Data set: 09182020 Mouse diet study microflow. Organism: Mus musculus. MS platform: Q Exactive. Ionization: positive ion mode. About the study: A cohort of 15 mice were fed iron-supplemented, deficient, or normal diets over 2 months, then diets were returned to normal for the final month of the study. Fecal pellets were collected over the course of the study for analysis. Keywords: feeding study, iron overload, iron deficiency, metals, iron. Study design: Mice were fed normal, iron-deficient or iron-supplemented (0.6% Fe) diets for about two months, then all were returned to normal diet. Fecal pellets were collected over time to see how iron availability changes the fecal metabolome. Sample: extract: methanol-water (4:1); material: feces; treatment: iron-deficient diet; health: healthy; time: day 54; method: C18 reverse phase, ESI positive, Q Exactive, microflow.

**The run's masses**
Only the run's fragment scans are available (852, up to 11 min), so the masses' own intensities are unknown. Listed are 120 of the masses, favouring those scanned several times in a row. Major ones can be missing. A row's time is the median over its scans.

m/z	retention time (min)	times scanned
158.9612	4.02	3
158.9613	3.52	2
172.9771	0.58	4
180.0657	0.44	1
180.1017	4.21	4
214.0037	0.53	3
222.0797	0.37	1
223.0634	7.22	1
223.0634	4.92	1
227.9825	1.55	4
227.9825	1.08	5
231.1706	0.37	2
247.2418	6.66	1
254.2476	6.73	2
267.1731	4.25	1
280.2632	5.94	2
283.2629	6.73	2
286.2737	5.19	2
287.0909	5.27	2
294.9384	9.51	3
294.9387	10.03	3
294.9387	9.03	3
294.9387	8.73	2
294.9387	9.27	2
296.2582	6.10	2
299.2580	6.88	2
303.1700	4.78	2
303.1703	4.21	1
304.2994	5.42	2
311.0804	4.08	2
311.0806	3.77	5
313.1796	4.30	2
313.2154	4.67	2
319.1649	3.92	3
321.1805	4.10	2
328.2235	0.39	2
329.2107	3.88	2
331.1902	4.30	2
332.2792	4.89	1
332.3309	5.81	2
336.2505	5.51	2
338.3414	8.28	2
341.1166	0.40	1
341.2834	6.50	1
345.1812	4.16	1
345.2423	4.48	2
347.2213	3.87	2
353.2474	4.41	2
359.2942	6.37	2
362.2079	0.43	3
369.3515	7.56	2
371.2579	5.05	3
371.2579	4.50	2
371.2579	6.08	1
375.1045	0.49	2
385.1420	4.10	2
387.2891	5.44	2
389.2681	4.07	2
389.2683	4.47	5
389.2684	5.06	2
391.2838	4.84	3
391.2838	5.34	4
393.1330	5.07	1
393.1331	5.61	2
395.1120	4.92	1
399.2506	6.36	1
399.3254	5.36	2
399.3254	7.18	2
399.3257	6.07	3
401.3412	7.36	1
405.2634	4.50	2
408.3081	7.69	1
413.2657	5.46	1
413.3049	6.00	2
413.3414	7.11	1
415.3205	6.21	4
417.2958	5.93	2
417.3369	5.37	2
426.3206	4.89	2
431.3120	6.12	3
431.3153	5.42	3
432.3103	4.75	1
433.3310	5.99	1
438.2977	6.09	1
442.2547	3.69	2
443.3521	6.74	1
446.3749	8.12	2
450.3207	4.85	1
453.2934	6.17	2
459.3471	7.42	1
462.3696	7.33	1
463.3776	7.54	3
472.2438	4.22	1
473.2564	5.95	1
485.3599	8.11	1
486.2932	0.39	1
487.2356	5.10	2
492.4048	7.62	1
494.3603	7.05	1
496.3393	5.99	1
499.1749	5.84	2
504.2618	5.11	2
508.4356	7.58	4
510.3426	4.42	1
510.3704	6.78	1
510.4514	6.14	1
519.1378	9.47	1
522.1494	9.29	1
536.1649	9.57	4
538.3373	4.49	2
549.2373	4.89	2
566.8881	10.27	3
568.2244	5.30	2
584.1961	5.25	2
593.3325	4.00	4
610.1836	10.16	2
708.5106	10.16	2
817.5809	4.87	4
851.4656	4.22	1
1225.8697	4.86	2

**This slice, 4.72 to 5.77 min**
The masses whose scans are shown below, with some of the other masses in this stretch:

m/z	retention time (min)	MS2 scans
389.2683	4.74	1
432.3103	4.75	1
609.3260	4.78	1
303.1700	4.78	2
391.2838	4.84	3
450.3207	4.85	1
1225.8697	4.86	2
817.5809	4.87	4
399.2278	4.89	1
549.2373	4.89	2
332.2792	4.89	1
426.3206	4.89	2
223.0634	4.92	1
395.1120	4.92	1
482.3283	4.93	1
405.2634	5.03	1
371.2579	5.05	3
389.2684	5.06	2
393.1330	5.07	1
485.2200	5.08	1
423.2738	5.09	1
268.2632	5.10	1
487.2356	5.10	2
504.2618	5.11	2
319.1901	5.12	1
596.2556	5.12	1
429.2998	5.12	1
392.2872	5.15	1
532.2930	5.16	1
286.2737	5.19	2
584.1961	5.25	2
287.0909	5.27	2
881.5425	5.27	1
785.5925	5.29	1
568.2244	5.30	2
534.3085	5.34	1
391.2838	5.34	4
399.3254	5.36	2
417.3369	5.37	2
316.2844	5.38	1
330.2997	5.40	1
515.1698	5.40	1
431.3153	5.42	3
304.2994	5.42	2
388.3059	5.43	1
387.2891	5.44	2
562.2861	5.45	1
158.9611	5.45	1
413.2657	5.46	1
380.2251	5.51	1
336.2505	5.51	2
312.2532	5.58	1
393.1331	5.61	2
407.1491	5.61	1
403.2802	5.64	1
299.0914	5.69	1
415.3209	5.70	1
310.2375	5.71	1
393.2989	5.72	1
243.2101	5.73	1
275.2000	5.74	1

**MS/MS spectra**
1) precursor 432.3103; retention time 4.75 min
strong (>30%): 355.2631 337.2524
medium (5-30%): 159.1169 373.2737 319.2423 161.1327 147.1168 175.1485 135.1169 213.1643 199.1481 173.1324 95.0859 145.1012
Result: Level 3: related to the [M+H]+ ion of a known compound, CC(CCC(=O)O)C1CCC2C3C(O)CC4CC(NCC(=O)O)CCC4(C)C3CC(O)C12C, with -H2O2 (-34.0055 Da). 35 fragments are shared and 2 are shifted. That gives C26H41NO4 ([M+H]+). Likely change: H2O2 fewer. The link is tentative.
Peak assignments: 95.0859: C7H11+ | 135.1169: C10H15+ | 145.1012: C11H13+ | 147.1168: C11H15+ | 159.1169: C12H15+ | 161.1327: C12H17+ | 173.1324: C13H17+ | 199.1481: C15H19+ | 213.1643: C16H21+ | 319.2423: C24H31+ | 337.2524: C24H33O+ | 355.2631: C24H35O2+ | 373.2737: C24H37O3+

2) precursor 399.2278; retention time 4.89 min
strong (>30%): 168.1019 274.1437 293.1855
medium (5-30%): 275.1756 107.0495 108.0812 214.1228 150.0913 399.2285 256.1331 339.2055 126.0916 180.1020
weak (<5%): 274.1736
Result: Likely formula C23H30N2O4 ([M+H]+, ion C23H31N2O4+).
Peak assignments: 107.0495: C7H7O+ | 108.0812: C7H10N+ | 126.0916: C7H12NO+ | 150.0913: C9H12NO+ | 168.1019: C9H14NO2+ | 180.1020: C10H14NO2+ | 214.1228: C14H16NO+ | 256.1331: C16H18NO2+ | 274.1437: C16H20NO3+ | 275.1756: C16H23N2O2+ | 293.1855: C16H25N2O3+ | 399.2285: precursor

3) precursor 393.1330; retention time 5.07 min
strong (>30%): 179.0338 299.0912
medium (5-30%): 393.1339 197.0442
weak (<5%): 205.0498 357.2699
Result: Composition C23H21O6+; not identified further.
Peak assignments: 179.0338: C9H7O4+ | 197.0442: C9H9O5+ | 299.0912: C17H15O5+ | 393.1339: precursor

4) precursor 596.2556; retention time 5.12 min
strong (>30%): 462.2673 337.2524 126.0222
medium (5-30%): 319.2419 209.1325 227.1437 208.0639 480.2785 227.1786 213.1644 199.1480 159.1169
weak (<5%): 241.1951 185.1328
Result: Composition C26H46NO10S2+; not identified further. Likely class: Steroids and steroid derivatives.
Peak assignments: 126.0222: C2H8NO3S+ | 159.1169: C12H15+ | 185.1328: C14H17+ | 199.1480: C15H19+ | 208.0639: C7H14NO4S+ | 209.1325: C16H17+ | 213.1644: C16H21+ | 227.1437: C16H19O+ | 241.1951: C18H25+ | 319.2419: C24H31+ | 337.2524: C24H33O+

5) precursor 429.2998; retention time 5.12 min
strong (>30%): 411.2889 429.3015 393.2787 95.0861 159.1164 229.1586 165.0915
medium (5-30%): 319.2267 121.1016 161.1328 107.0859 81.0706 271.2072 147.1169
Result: Composition C27H41O4+; not identified further.
Peak assignments: 81.0706: C6H9+ | 95.0861: C7H11+ | 107.0859: C8H11+ | 121.1016: C9H13+ | 147.1169: C11H15+ | 159.1164: C12H15+ | 161.1328: C12H17+ | 165.0915: C10H13O2+ | 229.1586: C16H21O+ | 319.2267: C20H31O3+ | 393.2787: C27H37O2+ | 411.2889: C27H39O3+ | 429.3015: precursor

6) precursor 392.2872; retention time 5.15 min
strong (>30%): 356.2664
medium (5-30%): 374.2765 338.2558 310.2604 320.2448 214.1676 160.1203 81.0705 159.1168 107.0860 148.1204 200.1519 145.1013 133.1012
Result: Composition C24H39O4+; not identified further. What was isolated is the M+1 isotope of that ion.

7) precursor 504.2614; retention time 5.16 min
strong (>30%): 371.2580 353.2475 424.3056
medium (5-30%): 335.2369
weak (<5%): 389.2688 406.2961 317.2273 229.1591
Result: Best ion formula, uncertain: C24H42NO8S+.

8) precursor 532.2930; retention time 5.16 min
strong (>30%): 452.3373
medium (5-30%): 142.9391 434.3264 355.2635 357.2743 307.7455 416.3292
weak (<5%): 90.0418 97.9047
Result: Mass differences fit SO3 to 452.3373. Candidate ion formulas, none certain: C26H46NO8S+ 0.17. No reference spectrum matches.

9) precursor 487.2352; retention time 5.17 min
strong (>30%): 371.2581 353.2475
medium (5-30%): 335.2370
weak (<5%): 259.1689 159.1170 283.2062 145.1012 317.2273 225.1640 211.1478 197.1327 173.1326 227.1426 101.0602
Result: Best ion formula, uncertain: C24H39O8S+.

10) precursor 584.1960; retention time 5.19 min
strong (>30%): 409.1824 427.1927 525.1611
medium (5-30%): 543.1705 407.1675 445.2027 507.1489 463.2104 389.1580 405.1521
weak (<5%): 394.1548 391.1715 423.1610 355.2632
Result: No confident formula. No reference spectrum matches.

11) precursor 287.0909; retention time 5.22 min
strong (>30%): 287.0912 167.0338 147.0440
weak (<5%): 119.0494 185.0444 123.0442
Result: Composition C16H15O5+; not identified further.
Peak assignments: 119.0494: C8H7O+ | 147.0440: C9H7O2+ | 167.0338: C8H7O4+ | 185.0444: C8H9O5+ | 287.0912: precursor

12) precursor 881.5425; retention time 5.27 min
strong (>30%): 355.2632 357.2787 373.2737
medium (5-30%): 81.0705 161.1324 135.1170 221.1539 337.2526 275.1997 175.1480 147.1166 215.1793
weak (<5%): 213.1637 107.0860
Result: By mass alone: 161.1324 C12H17+, 147.1166 C11H15+, 135.1170 C10H15+, 81.0705 C6H9+. No confident formula. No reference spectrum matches.

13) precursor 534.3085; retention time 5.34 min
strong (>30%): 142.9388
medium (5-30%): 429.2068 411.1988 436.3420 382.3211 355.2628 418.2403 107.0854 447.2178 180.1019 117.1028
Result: By mass alone: 117.1028 C5H13N2O+, 107.0854 C8H11+. No confident formula. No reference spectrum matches.

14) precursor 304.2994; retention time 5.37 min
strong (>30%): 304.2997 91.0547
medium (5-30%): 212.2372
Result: [M]+ of C21H38N: Benzododecinium, CCCCCCCCCCCC[N+](C)(C)Cc1ccccc1, or an isomer much like it. Likely class: Benzene and substituted derivatives.
Peak assignments: 91.0547: C7H7+ | 212.2372: C14H30N+ | 304.2997: precursor

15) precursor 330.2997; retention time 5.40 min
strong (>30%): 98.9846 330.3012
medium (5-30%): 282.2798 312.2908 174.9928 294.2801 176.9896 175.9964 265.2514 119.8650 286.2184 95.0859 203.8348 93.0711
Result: Composition C19H40NO3+; not identified further. This scan alone may not settle the call. Much of the strong signal is not assigned to this ion.

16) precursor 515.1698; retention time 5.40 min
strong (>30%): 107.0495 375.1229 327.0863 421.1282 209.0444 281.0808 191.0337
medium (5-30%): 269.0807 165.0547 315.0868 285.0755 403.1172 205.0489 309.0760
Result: Likely formula C30H26O8 ([M+H]+, ion C30H27O8+).
Peak assignments: 107.0495: C7H7O+ | 165.0547: C9H9O3+ | 191.0337: C10H7O4+ | 205.0489: C11H9O4+ | 209.0444: C10H9O5+ | 269.0807: C16H13O4+ | 281.0808: C17H13O4+ | 285.0755: C16H13O5+ | 309.0760: C18H13O5+ | 315.0868: C17H15O6+ | 327.0863: C18H15O6+ | 375.1229: C23H19O5+ | 403.1172: C24H19O6+ | 421.1282: C24H21O7+

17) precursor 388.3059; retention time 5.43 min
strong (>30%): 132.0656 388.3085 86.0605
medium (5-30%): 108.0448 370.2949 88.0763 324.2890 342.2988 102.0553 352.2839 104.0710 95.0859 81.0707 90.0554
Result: Likely formula C21H41NO5 ([M+H]+, ion C21H42NO5+).
Peak assignments: 81.0707: C6H9+ | 86.0605: C4H8NO+ | 88.0763: C4H10NO+ | 90.0554: C3H8NO2+ | 95.0859: C7H11+ | 102.0553: C4H8NO2+ | 104.0710: C4H10NO2+ | 108.0448: C6H6NO+ | 132.0656: C5H10NO3+ | 324.2890: C20H38NO2+ | 352.2839: C21H38NO3+ | 370.2949: C21H40NO4+ | 388.3085: precursor

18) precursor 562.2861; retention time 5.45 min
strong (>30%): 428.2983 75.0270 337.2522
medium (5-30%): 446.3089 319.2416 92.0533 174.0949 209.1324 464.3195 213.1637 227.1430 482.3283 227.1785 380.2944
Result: Likely formula C27H47NO7S2 ([M+H]+, ion C27H48NO7S2+). Likely class: Steroids and steroid derivatives.
Peak assignments: 75.0270: C3H7S+ | 92.0533: C3H10NS+ | 174.0949: C8H16NOS+ | 209.1324: C16H17+ | 213.1637: C16H21+ | 227.1430: C16H19O+ | 319.2416: C24H31+ | 337.2522: C24H33O+ | 380.2944: C26H38NO+ | 464.3195: C27H46NO3S+
Possible structures for C27H47NO7S2 [M+H]+ (probability): CSCCNC(=O)CCC(C)C1CCC2C3C(O)CC4CC(OS(=O)(=O)O)CCC4(C)C3CC(O)C12C (in silico) 0.15 | CSCCNC(=O)CCC(C)C1CCC2C3C(OS(=O)(=O)O)CC4CC(O)CCC4(C)C3CC(O)C12C (in silico) 0.04 | none of these 0.81

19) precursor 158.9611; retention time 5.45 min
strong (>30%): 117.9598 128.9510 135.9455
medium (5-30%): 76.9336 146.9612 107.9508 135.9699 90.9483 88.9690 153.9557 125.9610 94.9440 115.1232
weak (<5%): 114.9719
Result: Likely inorganic or metal-containing ion.

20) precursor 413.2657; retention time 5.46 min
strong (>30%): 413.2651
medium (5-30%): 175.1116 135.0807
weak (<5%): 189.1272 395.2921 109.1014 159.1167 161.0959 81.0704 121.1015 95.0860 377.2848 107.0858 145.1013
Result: Tentatively 3a,7k-chenodeoxy-cholic-acid, CC(CCC(=O)O)C1CCC2C3C(=O)CC4CC(O)CCC4(C)C3CCC12C or a related isomer (C24H38O4, [M+Na]+). Likely class: Steroids and steroid derivatives.
Peak assignments: 81.0704: C6H9+ | 95.0860: C7H11+ | 107.0858: C8H11+ | 109.1014: C8H13+ | 121.1015: C9H13+ | 135.0807: C9H11O+ | 145.1013: C11H13+ | 159.1167: C12H15+ | 161.0959: C11H13O+ | 175.1116: C12H15O+ | 189.1272: C13H17O+ | 413.2651: precursor

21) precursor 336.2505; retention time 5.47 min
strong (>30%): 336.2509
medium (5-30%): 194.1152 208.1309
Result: Likely formula C18H35NO3 ([M+Na]+, ion C18H35NNaO3+). Likely class: Carboxylic acids and derivatives. This scan alone may not settle the call.
Peak assignments: 194.1152: C9H17NNaO2+ | 208.1309: C10H19NNaO2+ | 336.2509: precursor
Possible structures for C18H35NO3 [M+Na]+ (probability): N-palmitoylglycine, CCCCCCCCCCCCCCCC(=O)NCC(=O)O 0.17 | 9-(nonanoylamino)nonanoic Acid, CCCCCCCCC(=O)NCCCCCCCCC(=O)O 0.03 | none of these 0.80

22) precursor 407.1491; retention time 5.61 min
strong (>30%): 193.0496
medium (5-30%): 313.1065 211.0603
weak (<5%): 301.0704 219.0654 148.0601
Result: Likely formula C24H22O6 ([M+H]+, ion C24H23O6+).
Peak assignments: 193.0496: C10H9O4+ | 211.0603: C10H11O5+ | 313.1065: C18H17O5+

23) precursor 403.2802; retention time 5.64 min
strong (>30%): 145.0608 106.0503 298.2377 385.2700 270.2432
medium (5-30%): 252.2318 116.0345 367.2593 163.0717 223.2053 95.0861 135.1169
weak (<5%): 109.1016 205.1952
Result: Likely formula C20H38N2O6 ([M+H]+, ion C20H39N2O6+).
Peak assignments: 95.0861: C7H11+ | 106.0503: C3H8NO3+ | 109.1016: C8H13+ | 116.0345: C4H6NO3+ | 135.1169: C10H15+ | 145.0608: C5H9N2O3+ | 163.0717: C5H11N2O4+ | 205.1952: C15H25+ | 223.2053: C15H27O+ | 252.2318: C16H30NO+ | 270.2432: C16H32NO2+ | 298.2377: C17H32NO3+ | 367.2593: C20H35N2O4+ | 385.2700: C20H37N2O5+
Possible structures for C20H38N2O6 [M+H]+ (probability): CC(C)CCCCCCCCCC(O)CC(=O)NCC(=O)NC(CO)C(=O)O (in silico) 0.12 | CCCCCCCCCCCCC(O)CC(=O)NCC(=O)NC(CO)C(=O)O (in silico) 0.06 | none of these 0.82

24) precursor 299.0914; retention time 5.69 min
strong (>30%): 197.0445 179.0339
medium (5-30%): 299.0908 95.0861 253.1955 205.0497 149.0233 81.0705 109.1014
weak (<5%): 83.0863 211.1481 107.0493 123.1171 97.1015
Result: Best ion formula, uncertain: C17H15O5+.
Peak assignments: 81.0705: C6H9+ | 107.0493: C7H7O+ | 149.0233: C8H5O3+ | 179.0339: C9H7O4+ | 197.0445: C9H9O5+ | 205.0497: C11H9O4+ | 299.0908: precursor

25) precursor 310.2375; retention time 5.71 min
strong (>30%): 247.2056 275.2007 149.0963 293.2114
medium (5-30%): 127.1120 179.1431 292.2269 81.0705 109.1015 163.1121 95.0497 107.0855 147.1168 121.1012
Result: Composition C18H32NO3+; not identified further.
Peak assignments: 81.0705: C6H9+ | 95.0497: C6H7O+ | 107.0855: C8H11+ | 109.1015: C8H13+ | 121.1012: C9H13+ | 127.1120: C8H15O+ | 147.1168: C11H15+ | 149.0963: C10H13O+ | 163.1121: C11H15O+ | 179.1431: C12H19O+ | 247.2056: C17H27O+ | 275.2007: C18H27O2+ | 292.2269: C18H30NO2+ | 293.2114: C18H29O3+

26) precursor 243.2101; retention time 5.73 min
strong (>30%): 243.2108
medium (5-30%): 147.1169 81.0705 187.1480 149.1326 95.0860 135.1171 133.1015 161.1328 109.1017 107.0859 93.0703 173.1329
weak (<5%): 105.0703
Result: Composition C18H27+; not identified further.
Peak assignments: 81.0705: C6H9+ | 93.0703: C7H9+ | 95.0860: C7H11+ | 105.0703: C8H9+ | 107.0859: C8H11+ | 109.1017: C8H13+ | 133.1015: C10H13+ | 135.1171: C10H15+ | 147.1169: C11H15+ | 149.1326: C11H17+ | 161.1328: C12H17+ | 173.1329: C13H17+ | 187.1480: C14H19+ | 243.2108: precursor

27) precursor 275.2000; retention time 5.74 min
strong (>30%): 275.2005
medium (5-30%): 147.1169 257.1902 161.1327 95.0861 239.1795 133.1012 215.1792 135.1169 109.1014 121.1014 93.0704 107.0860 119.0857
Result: Composition C18H27O2+; not identified further.
Peak assignments: 93.0704: C7H9+ | 95.0861: C7H11+ | 107.0860: C8H11+ | 109.1014: C8H13+ | 119.0857: C9H11+ | 121.1014: C9H13+ | 133.1012: C10H13+ | 135.1169: C10H15+ | 147.1169: C11H15+ | 161.1327: C12H17+ | 215.1792: C16H23+ | 239.1795: C18H23+ | 257.1902: C18H25O+ | 275.2005: precursor

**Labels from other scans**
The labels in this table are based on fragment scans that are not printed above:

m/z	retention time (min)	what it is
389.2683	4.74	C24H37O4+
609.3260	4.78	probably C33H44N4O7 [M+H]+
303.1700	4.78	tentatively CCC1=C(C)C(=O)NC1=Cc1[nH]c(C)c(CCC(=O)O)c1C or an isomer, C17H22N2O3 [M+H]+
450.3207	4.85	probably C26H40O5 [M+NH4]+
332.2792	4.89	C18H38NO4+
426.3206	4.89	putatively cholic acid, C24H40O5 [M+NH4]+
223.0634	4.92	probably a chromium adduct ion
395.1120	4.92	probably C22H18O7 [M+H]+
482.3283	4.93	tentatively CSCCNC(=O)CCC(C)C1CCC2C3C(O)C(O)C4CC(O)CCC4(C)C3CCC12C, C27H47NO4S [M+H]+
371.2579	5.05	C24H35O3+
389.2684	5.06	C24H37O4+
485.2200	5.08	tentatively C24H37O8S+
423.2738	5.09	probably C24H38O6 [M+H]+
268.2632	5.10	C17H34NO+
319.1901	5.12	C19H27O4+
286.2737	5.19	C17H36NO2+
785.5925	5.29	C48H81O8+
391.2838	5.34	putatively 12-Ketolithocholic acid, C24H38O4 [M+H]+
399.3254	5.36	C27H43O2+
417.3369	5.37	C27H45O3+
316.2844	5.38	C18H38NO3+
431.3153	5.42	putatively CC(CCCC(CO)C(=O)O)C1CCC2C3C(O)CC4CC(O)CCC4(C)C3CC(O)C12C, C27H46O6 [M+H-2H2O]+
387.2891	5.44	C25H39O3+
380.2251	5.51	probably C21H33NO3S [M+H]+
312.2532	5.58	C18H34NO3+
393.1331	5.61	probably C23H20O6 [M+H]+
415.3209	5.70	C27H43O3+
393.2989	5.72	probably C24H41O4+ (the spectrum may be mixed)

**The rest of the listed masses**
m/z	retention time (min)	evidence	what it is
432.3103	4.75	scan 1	probably C26H41NO4 [M+H]+
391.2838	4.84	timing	probably [M+H-H2O]+ of the molecule that gives 426.3206 (putatively cholic acid)
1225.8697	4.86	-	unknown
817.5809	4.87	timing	probably [2M+H]+ of the molecule that gives 426.3206 (putatively cholic acid)
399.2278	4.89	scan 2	probably C23H30N2O4 [M+H]+
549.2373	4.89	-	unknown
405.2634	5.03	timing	probably [M+H-H2O]+ of the molecule that gives 423.2738 (C24H38O6)
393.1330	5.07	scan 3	C23H21O6+
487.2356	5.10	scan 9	tentatively C24H39O8S+
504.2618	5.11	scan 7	tentatively C24H42NO8S+
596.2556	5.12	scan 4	C26H46NO10S2+
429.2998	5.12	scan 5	C27H41O4+
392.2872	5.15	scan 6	perhaps an isotope peak of C24H39O4+
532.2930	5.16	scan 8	unknown
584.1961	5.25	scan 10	unknown
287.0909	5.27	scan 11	C16H15O5+
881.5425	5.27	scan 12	unknown
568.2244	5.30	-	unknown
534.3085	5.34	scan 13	unknown
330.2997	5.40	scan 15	probably C19H40NO3+ (the spectrum may be mixed)
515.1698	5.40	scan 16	probably C30H26O8 [M+H]+
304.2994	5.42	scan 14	Benzododecinium or an isomer, C21H38N [M]+, usually a lab contaminant
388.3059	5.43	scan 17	probably C21H41NO5 [M+H]+
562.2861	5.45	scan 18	probably C27H47NO7S2 [M+H]+
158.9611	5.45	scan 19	probably an inorganic or metal-containing ion
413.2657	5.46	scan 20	tentatively 3a,7k-chenodeoxy-cholic-acid or an isomer, C24H38O4 [M+Na]+
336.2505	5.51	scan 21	probably C18H35NO3 [M+Na]+
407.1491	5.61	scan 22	probably C24H22O6 [M+H]+
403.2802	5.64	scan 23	probably C20H38N2O6 [M+H]+
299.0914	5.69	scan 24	tentatively C17H15O5+
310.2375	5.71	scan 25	C18H32NO3+
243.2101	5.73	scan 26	C18H27+
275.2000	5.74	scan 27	C18H27O2+

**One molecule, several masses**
- At 4.89 min, 3 masses probably come from one molecule, putatively cholic acid (C24H40O5): 426.3206 [M+NH4]+, 391.2838 [M+H-H2O]+ and 817.5809 [2M+H]+.
- At 5.09 min, 2 masses probably come from one molecule, C24H38O6: 423.2738 [M+H]+ and 405.2634 [M+H-H2O]+.